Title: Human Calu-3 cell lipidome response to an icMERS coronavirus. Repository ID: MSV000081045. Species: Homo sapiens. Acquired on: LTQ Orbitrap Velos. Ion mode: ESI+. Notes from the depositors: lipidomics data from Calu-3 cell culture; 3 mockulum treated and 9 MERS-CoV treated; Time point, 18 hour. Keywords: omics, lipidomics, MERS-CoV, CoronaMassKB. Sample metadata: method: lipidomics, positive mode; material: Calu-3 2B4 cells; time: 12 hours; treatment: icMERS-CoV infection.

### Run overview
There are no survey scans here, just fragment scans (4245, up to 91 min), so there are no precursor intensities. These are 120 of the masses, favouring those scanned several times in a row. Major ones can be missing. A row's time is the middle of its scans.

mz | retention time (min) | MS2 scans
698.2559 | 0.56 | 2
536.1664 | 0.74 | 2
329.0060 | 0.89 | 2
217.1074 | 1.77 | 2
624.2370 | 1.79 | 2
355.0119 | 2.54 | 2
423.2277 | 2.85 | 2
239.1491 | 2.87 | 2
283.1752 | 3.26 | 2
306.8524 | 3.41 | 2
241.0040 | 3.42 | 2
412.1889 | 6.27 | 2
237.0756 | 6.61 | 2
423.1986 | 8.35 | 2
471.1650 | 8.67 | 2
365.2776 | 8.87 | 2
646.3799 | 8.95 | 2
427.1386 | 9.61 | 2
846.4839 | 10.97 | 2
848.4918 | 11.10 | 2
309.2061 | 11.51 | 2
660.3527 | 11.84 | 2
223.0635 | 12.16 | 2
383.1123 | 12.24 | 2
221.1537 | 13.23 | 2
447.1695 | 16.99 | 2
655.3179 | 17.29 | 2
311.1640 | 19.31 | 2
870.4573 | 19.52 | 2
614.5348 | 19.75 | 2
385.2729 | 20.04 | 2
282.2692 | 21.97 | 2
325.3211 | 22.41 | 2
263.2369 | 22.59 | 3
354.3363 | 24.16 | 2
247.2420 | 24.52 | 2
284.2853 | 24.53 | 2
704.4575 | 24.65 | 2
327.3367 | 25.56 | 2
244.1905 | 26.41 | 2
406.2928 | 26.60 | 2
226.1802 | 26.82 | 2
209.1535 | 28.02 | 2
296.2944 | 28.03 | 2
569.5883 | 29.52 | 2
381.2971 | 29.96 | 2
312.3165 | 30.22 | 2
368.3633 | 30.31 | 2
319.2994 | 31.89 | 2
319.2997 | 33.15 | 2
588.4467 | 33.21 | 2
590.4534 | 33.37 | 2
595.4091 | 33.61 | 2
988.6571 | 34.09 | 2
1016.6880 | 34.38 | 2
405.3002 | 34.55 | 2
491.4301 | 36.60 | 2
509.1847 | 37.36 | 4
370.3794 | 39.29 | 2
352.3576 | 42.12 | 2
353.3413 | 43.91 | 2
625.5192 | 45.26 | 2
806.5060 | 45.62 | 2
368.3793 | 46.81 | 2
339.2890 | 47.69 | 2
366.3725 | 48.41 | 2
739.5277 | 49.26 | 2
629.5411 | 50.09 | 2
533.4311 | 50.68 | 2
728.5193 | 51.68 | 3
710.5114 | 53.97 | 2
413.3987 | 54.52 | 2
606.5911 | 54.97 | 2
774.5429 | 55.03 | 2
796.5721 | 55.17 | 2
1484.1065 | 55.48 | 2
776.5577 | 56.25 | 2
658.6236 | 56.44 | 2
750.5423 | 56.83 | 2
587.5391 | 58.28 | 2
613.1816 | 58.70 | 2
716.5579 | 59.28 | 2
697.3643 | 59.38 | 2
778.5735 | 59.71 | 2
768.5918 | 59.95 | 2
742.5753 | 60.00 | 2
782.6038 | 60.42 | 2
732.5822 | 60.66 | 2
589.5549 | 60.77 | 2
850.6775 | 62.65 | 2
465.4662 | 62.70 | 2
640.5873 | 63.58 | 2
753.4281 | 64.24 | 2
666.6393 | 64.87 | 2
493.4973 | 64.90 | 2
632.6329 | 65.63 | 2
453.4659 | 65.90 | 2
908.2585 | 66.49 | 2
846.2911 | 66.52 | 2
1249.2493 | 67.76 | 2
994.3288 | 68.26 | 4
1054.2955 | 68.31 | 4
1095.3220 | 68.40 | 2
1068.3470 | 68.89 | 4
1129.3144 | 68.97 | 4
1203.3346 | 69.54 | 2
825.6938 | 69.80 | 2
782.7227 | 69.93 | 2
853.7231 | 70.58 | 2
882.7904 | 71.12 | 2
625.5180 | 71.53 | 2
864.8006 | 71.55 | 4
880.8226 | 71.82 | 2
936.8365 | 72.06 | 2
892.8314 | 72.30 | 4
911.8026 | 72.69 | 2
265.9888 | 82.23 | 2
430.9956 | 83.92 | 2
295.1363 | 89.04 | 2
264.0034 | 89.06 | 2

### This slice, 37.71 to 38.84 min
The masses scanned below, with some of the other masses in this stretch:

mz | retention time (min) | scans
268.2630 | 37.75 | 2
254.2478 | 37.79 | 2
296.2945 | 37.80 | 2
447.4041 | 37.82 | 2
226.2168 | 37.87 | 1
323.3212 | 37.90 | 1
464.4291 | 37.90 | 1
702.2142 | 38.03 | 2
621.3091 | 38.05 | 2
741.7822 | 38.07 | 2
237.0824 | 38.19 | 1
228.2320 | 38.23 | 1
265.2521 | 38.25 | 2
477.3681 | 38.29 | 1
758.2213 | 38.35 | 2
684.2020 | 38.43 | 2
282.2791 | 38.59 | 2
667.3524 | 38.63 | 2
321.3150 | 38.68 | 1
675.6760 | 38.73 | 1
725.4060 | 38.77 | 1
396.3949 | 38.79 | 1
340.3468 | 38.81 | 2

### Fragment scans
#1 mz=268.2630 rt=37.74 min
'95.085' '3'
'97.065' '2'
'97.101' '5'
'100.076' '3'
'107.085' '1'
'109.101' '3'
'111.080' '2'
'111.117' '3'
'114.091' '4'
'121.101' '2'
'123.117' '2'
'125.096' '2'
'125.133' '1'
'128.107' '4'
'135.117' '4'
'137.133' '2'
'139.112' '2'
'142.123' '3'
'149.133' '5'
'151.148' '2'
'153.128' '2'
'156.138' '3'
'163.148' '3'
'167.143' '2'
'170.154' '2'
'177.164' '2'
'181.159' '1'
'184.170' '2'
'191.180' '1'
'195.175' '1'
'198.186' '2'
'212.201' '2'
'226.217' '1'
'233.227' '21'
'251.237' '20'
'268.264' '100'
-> A weak lead: FA 17:1 amide, C17H33NO, [M+H]+.
Assigned peaks: 95.085 C7H11+ loss of C10H23NO | 97.065 C6H9O+ loss of C11H25N | 97.101 C7H13+ loss of C10H21NO | 100.076 C5H10NO+ loss of C12H24 | 107.085 C8H11+ | 109.101 C8H13+ loss of C9H21NO | 111.080 C7H11O+ loss of C10H23N | 111.117 C8H15+ loss of C9H19NO | 114.091 C6H12NO+ loss of C11H22 | 121.101 C9H13+ | 123.117 C9H15+ loss of C8H19NO | 125.096 C8H13O+ loss of C9H21N | 125.133 C9H17+ loss of C8H17NO | 128.107 C7H14NO+ loss of C10H20 | 135.117 C10H15+ | 137.133 C10H17+ loss of C7H17NO | 139.112 C9H15O+ loss of C8H19N | 142.123 C8H16NO+ loss of C9H18 | 151.148 C11H19+ loss of C6H15NO | 153.128 C10H17O+ loss of C7H17N | 156.138 C9H18NO+ loss of C8H16 | 167.143 C11H19O+ loss of C6H15N | 170.154 C10H20NO+ loss of C7H14 | 181.159 C12H21O+ loss of C5H13N | 184.170 C11H22NO+ loss of C6H12 | 195.175 C13H23O+ loss of C4H11N | 198.186 C12H24NO+ loss of C5H10 | 212.201 C13H26NO+ loss of C4H8 | 233.227 C17H29+ loss of H2O + NH3 | 251.237 C17H31O+ loss of NH3 | 268.264 C17H34NO+ (precursor)

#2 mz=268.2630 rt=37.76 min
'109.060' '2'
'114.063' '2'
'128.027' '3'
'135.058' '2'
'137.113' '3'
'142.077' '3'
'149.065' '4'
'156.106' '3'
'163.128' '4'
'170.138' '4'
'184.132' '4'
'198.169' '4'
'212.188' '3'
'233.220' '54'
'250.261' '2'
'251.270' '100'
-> The ion is C17H34NO+. This scan alone may not settle the call. Much of the strong signal is not assigned to this ion.

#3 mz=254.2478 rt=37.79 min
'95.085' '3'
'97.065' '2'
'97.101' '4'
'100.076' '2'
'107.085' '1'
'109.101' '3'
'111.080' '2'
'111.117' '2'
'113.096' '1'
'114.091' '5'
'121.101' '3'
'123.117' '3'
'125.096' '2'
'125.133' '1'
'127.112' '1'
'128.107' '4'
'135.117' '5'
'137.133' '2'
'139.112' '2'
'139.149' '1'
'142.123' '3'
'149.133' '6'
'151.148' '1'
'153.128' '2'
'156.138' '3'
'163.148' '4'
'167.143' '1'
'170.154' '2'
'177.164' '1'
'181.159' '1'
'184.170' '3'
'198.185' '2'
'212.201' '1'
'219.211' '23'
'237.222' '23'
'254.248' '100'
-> C16H32NO+; most likely C16H31NO as [M+H]+. No structure assigned.
Assigned peaks: 95.085 C7H11+ loss of C9H21NO | 97.065 C6H9O+ loss of C10H23N | 97.101 C7H13+ loss of C9H19NO | 100.076 C5H10NO+ loss of C11H22 | 107.085 C8H11+ | 109.101 C8H13+ loss of C8H19NO | 111.080 C7H11O+ loss of C9H21N | 111.117 C8H15+ loss of C8H17NO | 114.091 C6H12NO+ loss of C10H20 | 121.101 C9H13+ | 123.117 C9H15+ loss of C7H17NO | 125.096 C8H13O+ loss of C8H19N | 125.133 C9H17+ loss of C7H15NO | 128.107 C7H14NO+ loss of C9H18 | 135.117 C10H15+ | 137.133 C10H17+ loss of C6H15NO | 139.112 C9H15O+ loss of C7H17N | 142.123 C8H16NO+ loss of C8H16 | 153.128 C10H17O+ loss of C6H15N | 156.138 C9H18NO+ loss of C7H14 | 167.143 C11H19O+ loss of C5H13N | 170.154 C10H20NO+ loss of C6H12 | 177.164 C13H21+ | 181.159 C12H21O+ loss of C4H11N | 184.170 C11H22NO+ loss of C5H10 | 198.185 C12H24NO+ loss of C4H8 | 219.211 C16H27+ loss of H2O + NH3 | 237.222 C16H29O+ loss of NH3 | 254.248 C16H32NO+ (precursor)

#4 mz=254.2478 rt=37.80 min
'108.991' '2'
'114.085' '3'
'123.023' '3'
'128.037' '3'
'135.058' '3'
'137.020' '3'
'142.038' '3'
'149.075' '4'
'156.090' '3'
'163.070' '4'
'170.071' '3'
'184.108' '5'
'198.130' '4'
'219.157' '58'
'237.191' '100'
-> The ion is C16H32NO+. This scan alone may not settle the call. Much of the strong signal is not assigned to this ion.

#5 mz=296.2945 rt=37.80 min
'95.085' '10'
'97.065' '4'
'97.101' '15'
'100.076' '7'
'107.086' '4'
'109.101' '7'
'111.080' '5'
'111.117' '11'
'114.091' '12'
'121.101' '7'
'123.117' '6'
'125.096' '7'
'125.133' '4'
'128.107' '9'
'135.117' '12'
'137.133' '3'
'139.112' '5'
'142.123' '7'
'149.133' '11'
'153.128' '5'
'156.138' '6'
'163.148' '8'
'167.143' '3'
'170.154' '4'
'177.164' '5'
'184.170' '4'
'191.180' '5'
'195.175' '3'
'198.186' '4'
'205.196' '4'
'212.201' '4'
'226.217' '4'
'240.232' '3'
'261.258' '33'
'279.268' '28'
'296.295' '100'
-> The ion is C19H38NO+.
Assigned peaks: 95.085 C7H11+ | 97.065 C6H9O+ loss of C13H29N | 97.101 C7H13+ loss of C12H25NO | 100.076 C5H10NO+ loss of C14H28 | 107.086 C8H11+ | 109.101 C8H13+ loss of C11H25NO | 111.080 C7H11O+ loss of C12H27N | 111.117 C8H15+ loss of C11H23NO | 114.091 C6H12NO+ loss of C13H26 | 121.101 C9H13+ | 123.117 C9H15+ loss of C10H23NO | 125.096 C8H13O+ loss of C11H25N | 125.133 C9H17+ loss of C10H21NO | 128.107 C7H14NO+ loss of C12H24 | 135.117 C10H15+ | 137.133 C10H17+ loss of C9H21NO | 139.112 C9H15O+ loss of C10H23N | 142.123 C8H16NO+ loss of C11H22 | 149.133 C11H17+ | 153.128 C10H17O+ loss of C9H21N | 156.138 C9H18NO+ loss of C10H20 | 167.143 C11H19O+ loss of C8H19N | 170.154 C10H20NO+ loss of C9H18 | 184.170 C11H22NO+ loss of C8H16 | 195.175 C13H23O+ loss of C6H15N | 198.186 C12H24NO+ loss of C7H14 | 212.201 C13H26NO+ loss of C6H12 | 226.217 C14H28NO+ loss of C5H10 | 240.232 C15H30NO+ loss of C4H8 | 261.258 C19H33+ loss of H2O + NH3 | 279.268 C19H35O+ loss of NH3 | 296.295 C19H38NO+ (precursor)

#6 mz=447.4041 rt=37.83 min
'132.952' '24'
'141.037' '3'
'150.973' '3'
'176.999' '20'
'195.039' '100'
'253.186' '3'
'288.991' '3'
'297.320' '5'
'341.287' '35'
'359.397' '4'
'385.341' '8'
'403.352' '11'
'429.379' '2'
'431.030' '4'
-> The ion is C26H55O5+. This scan alone may not settle the call. Much of the strong signal is not assigned to this ion.

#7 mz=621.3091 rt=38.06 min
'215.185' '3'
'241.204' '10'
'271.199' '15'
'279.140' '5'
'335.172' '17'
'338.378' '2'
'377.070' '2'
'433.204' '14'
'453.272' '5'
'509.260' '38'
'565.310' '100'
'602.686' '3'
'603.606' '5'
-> The ion is C33H51O7P2+. This scan alone may not settle the call.

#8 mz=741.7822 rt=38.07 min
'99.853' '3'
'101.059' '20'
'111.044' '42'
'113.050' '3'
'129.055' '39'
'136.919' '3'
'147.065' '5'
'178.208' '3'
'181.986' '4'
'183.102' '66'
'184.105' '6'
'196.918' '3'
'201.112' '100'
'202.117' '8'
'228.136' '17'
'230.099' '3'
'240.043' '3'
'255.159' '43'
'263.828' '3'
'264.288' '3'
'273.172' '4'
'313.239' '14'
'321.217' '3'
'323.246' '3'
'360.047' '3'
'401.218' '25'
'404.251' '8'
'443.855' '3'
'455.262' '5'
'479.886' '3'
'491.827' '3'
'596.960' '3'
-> Small ions: 129.055 C6H9O3+, 111.044 C6H7O2+. Formula: undetermined. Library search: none.

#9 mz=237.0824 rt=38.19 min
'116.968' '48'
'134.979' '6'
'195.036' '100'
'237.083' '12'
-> Likely inorganic or metal-containing ion.

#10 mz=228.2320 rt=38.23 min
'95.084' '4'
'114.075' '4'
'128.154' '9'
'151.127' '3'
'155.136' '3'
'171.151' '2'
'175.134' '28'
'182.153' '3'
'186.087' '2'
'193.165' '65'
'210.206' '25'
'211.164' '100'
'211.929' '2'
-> Best ion formula, uncertain: C14H30NO+. This scan alone may not settle the call. Much of the strong signal is not assigned to this ion.

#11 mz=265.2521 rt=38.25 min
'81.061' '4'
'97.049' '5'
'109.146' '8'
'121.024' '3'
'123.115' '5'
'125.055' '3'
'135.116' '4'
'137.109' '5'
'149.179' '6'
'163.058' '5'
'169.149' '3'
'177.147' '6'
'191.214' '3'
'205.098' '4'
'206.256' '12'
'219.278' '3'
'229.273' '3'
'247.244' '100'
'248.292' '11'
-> The ion is C18H33O+. This scan alone may not settle the call.

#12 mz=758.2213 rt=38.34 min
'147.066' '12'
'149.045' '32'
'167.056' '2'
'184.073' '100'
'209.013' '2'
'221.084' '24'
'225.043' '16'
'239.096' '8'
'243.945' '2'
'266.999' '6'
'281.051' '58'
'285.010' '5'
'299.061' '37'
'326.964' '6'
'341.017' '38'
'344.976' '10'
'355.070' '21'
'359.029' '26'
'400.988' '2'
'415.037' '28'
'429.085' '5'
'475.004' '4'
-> Small ions: 149.045 C5H9O5+, 147.066 C6H11O4+. Formula: undetermined. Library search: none.

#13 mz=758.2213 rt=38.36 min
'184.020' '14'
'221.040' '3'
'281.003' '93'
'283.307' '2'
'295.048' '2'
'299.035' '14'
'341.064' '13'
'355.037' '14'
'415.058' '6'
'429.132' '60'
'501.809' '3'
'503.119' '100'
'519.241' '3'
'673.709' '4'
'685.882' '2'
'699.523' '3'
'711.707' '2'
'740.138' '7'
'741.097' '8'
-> Likely siloxane background ion. This scan alone may not settle the call.

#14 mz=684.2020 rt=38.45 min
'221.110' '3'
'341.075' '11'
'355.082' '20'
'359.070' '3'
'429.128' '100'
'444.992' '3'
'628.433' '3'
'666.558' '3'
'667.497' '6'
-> Likely siloxane background ion. This scan alone may not settle the call.

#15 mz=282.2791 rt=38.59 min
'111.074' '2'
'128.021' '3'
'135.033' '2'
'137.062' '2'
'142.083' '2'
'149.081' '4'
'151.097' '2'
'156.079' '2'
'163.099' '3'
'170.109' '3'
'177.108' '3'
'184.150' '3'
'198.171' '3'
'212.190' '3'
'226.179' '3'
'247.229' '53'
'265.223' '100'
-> Best ion formula, uncertain: C18H36NO+. Much of the strong signal is not assigned to this ion.

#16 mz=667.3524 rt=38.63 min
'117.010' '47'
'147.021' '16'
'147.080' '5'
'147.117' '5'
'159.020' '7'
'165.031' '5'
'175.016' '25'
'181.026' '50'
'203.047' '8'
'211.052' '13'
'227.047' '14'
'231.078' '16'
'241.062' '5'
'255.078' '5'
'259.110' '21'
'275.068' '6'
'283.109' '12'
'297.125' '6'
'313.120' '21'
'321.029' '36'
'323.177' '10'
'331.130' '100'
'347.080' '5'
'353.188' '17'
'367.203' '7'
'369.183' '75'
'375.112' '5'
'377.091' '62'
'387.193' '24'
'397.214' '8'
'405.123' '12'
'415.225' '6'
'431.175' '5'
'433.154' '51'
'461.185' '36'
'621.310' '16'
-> Neutral losses: C2H6O to 621.310. Small ions: 147.117 C11H15+. Tentative formulas, best first: C35H57O8P2+, score 0.22. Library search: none.

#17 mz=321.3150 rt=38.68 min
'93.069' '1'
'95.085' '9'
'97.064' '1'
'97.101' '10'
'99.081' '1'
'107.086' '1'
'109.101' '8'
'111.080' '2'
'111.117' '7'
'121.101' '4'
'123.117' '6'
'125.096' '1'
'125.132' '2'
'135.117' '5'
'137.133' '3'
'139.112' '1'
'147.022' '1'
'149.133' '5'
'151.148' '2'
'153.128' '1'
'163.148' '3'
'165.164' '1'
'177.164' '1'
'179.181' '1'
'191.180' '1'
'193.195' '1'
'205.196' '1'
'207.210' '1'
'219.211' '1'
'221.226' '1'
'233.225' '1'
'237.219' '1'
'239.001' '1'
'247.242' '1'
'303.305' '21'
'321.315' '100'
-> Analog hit: Lactobacillic acid | CCCCCCC1CC1CCCCCCCCCC(=O)O | [M+H-H2O]+ | delta +42.0470 | +C3H6. That gives C22H41O+.
Assigned peaks: 93.069 C7H9+ | 95.085 C7H11+ | 97.064 C6H9O+ | 97.101 C7H13+ | 99.081 C6H11O+ | 107.086 C8H11+ | 109.101 C8H13+ | 111.080 C7H11O+ | 111.117 C8H15+ | 121.101 C9H13+ | 123.117 C9H15+ loss of C13H26O | 125.096 C8H13O+ loss of C14H28 | 125.132 C9H17+ loss of C13H24O | 135.117 C10H15+ loss of C12H26O | 137.133 C10H17+ loss of C12H24O | 139.112 C9H15O+ loss of C13H26 | 149.133 C11H17+ loss of C11H24O | 151.148 C11H19+ loss of C11H22O | 153.128 C10H17O+ loss of C12H24 | 163.148 C12H19+ loss of C10H22O | 165.164 C12H21+ loss of C10H20O | 177.164 C13H21+ loss of C9H20O | 191.180 C14H23+ loss of C8H18O | 193.195 C14H25+ loss of C8H16O | 207.210 C15H27+ loss of C7H14O | 219.211 C16H27+ loss of C6H14O | 221.226 C16H29+ loss of C6H12O | 247.242 C18H31+ loss of C4H10O | 303.305 C22H39+ loss of H2O | 321.315 C22H41O+ (precursor)

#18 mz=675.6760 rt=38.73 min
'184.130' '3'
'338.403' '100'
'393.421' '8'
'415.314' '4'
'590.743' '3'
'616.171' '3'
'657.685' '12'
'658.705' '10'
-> Best ion formula, uncertain: C44H87N2O2+. Another ion of the same compound would help confirm this. Much of the strong signal is not assigned to this ion.

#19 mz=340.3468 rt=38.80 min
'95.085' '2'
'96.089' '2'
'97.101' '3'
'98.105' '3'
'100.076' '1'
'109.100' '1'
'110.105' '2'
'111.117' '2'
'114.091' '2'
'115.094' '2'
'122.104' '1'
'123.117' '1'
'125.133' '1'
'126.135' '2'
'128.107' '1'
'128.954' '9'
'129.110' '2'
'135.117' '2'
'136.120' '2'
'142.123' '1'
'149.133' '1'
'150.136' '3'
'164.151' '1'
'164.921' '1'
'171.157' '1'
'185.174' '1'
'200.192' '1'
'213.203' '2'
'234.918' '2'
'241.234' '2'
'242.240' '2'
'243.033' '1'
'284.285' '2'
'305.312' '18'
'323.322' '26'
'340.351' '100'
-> Neutral losses: NH3 to 323.322. Small ions: 135.117 C10H15+, 128.107 C7H14NO+, 114.091 C6H12NO+, 111.117 C8H15+, 97.101 C7H13+, 95.085 C7H11+. Formula: undetermined. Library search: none.

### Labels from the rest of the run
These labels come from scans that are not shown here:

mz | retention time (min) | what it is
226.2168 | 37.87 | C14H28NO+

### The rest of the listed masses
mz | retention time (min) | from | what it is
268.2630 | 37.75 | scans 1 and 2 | tentatively FA 17:1 amide, C17H33NO [M+H]+, usually a lab contaminant
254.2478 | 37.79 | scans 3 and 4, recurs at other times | probably C16H31NO [M+H]+ (perhaps background, or a peak's tail)
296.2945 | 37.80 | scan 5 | C19H38NO+
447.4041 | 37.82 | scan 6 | probably C26H55O5+ (the spectrum may be mixed)
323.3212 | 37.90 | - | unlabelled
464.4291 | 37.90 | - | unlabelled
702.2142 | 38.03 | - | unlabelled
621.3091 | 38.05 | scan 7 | probably C33H51O7P2+
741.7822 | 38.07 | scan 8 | unlabelled
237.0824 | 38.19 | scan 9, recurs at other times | probably an inorganic or metal-containing ion (perhaps background, or a peak's tail)
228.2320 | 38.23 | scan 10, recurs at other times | tentatively C14H30NO+ (the spectrum may be mixed) (perhaps background, or a peak's tail)
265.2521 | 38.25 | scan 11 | probably C18H33O+
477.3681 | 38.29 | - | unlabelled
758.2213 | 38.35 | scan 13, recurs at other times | probably a siloxane background ion (perhaps background, or a peak's tail)
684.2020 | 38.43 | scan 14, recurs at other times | probably a siloxane background ion (perhaps background, or a peak's tail)
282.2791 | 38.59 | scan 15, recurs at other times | tentatively C18H36NO+ (the spectrum may be mixed) (perhaps background, or a peak's tail)
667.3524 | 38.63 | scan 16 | unlabelled
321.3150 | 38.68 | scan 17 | C22H41O+
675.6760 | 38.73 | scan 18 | tentatively C44H87N2O2+ (the spectrum may be mixed)
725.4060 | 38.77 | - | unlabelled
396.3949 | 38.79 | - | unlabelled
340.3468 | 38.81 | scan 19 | unlabelled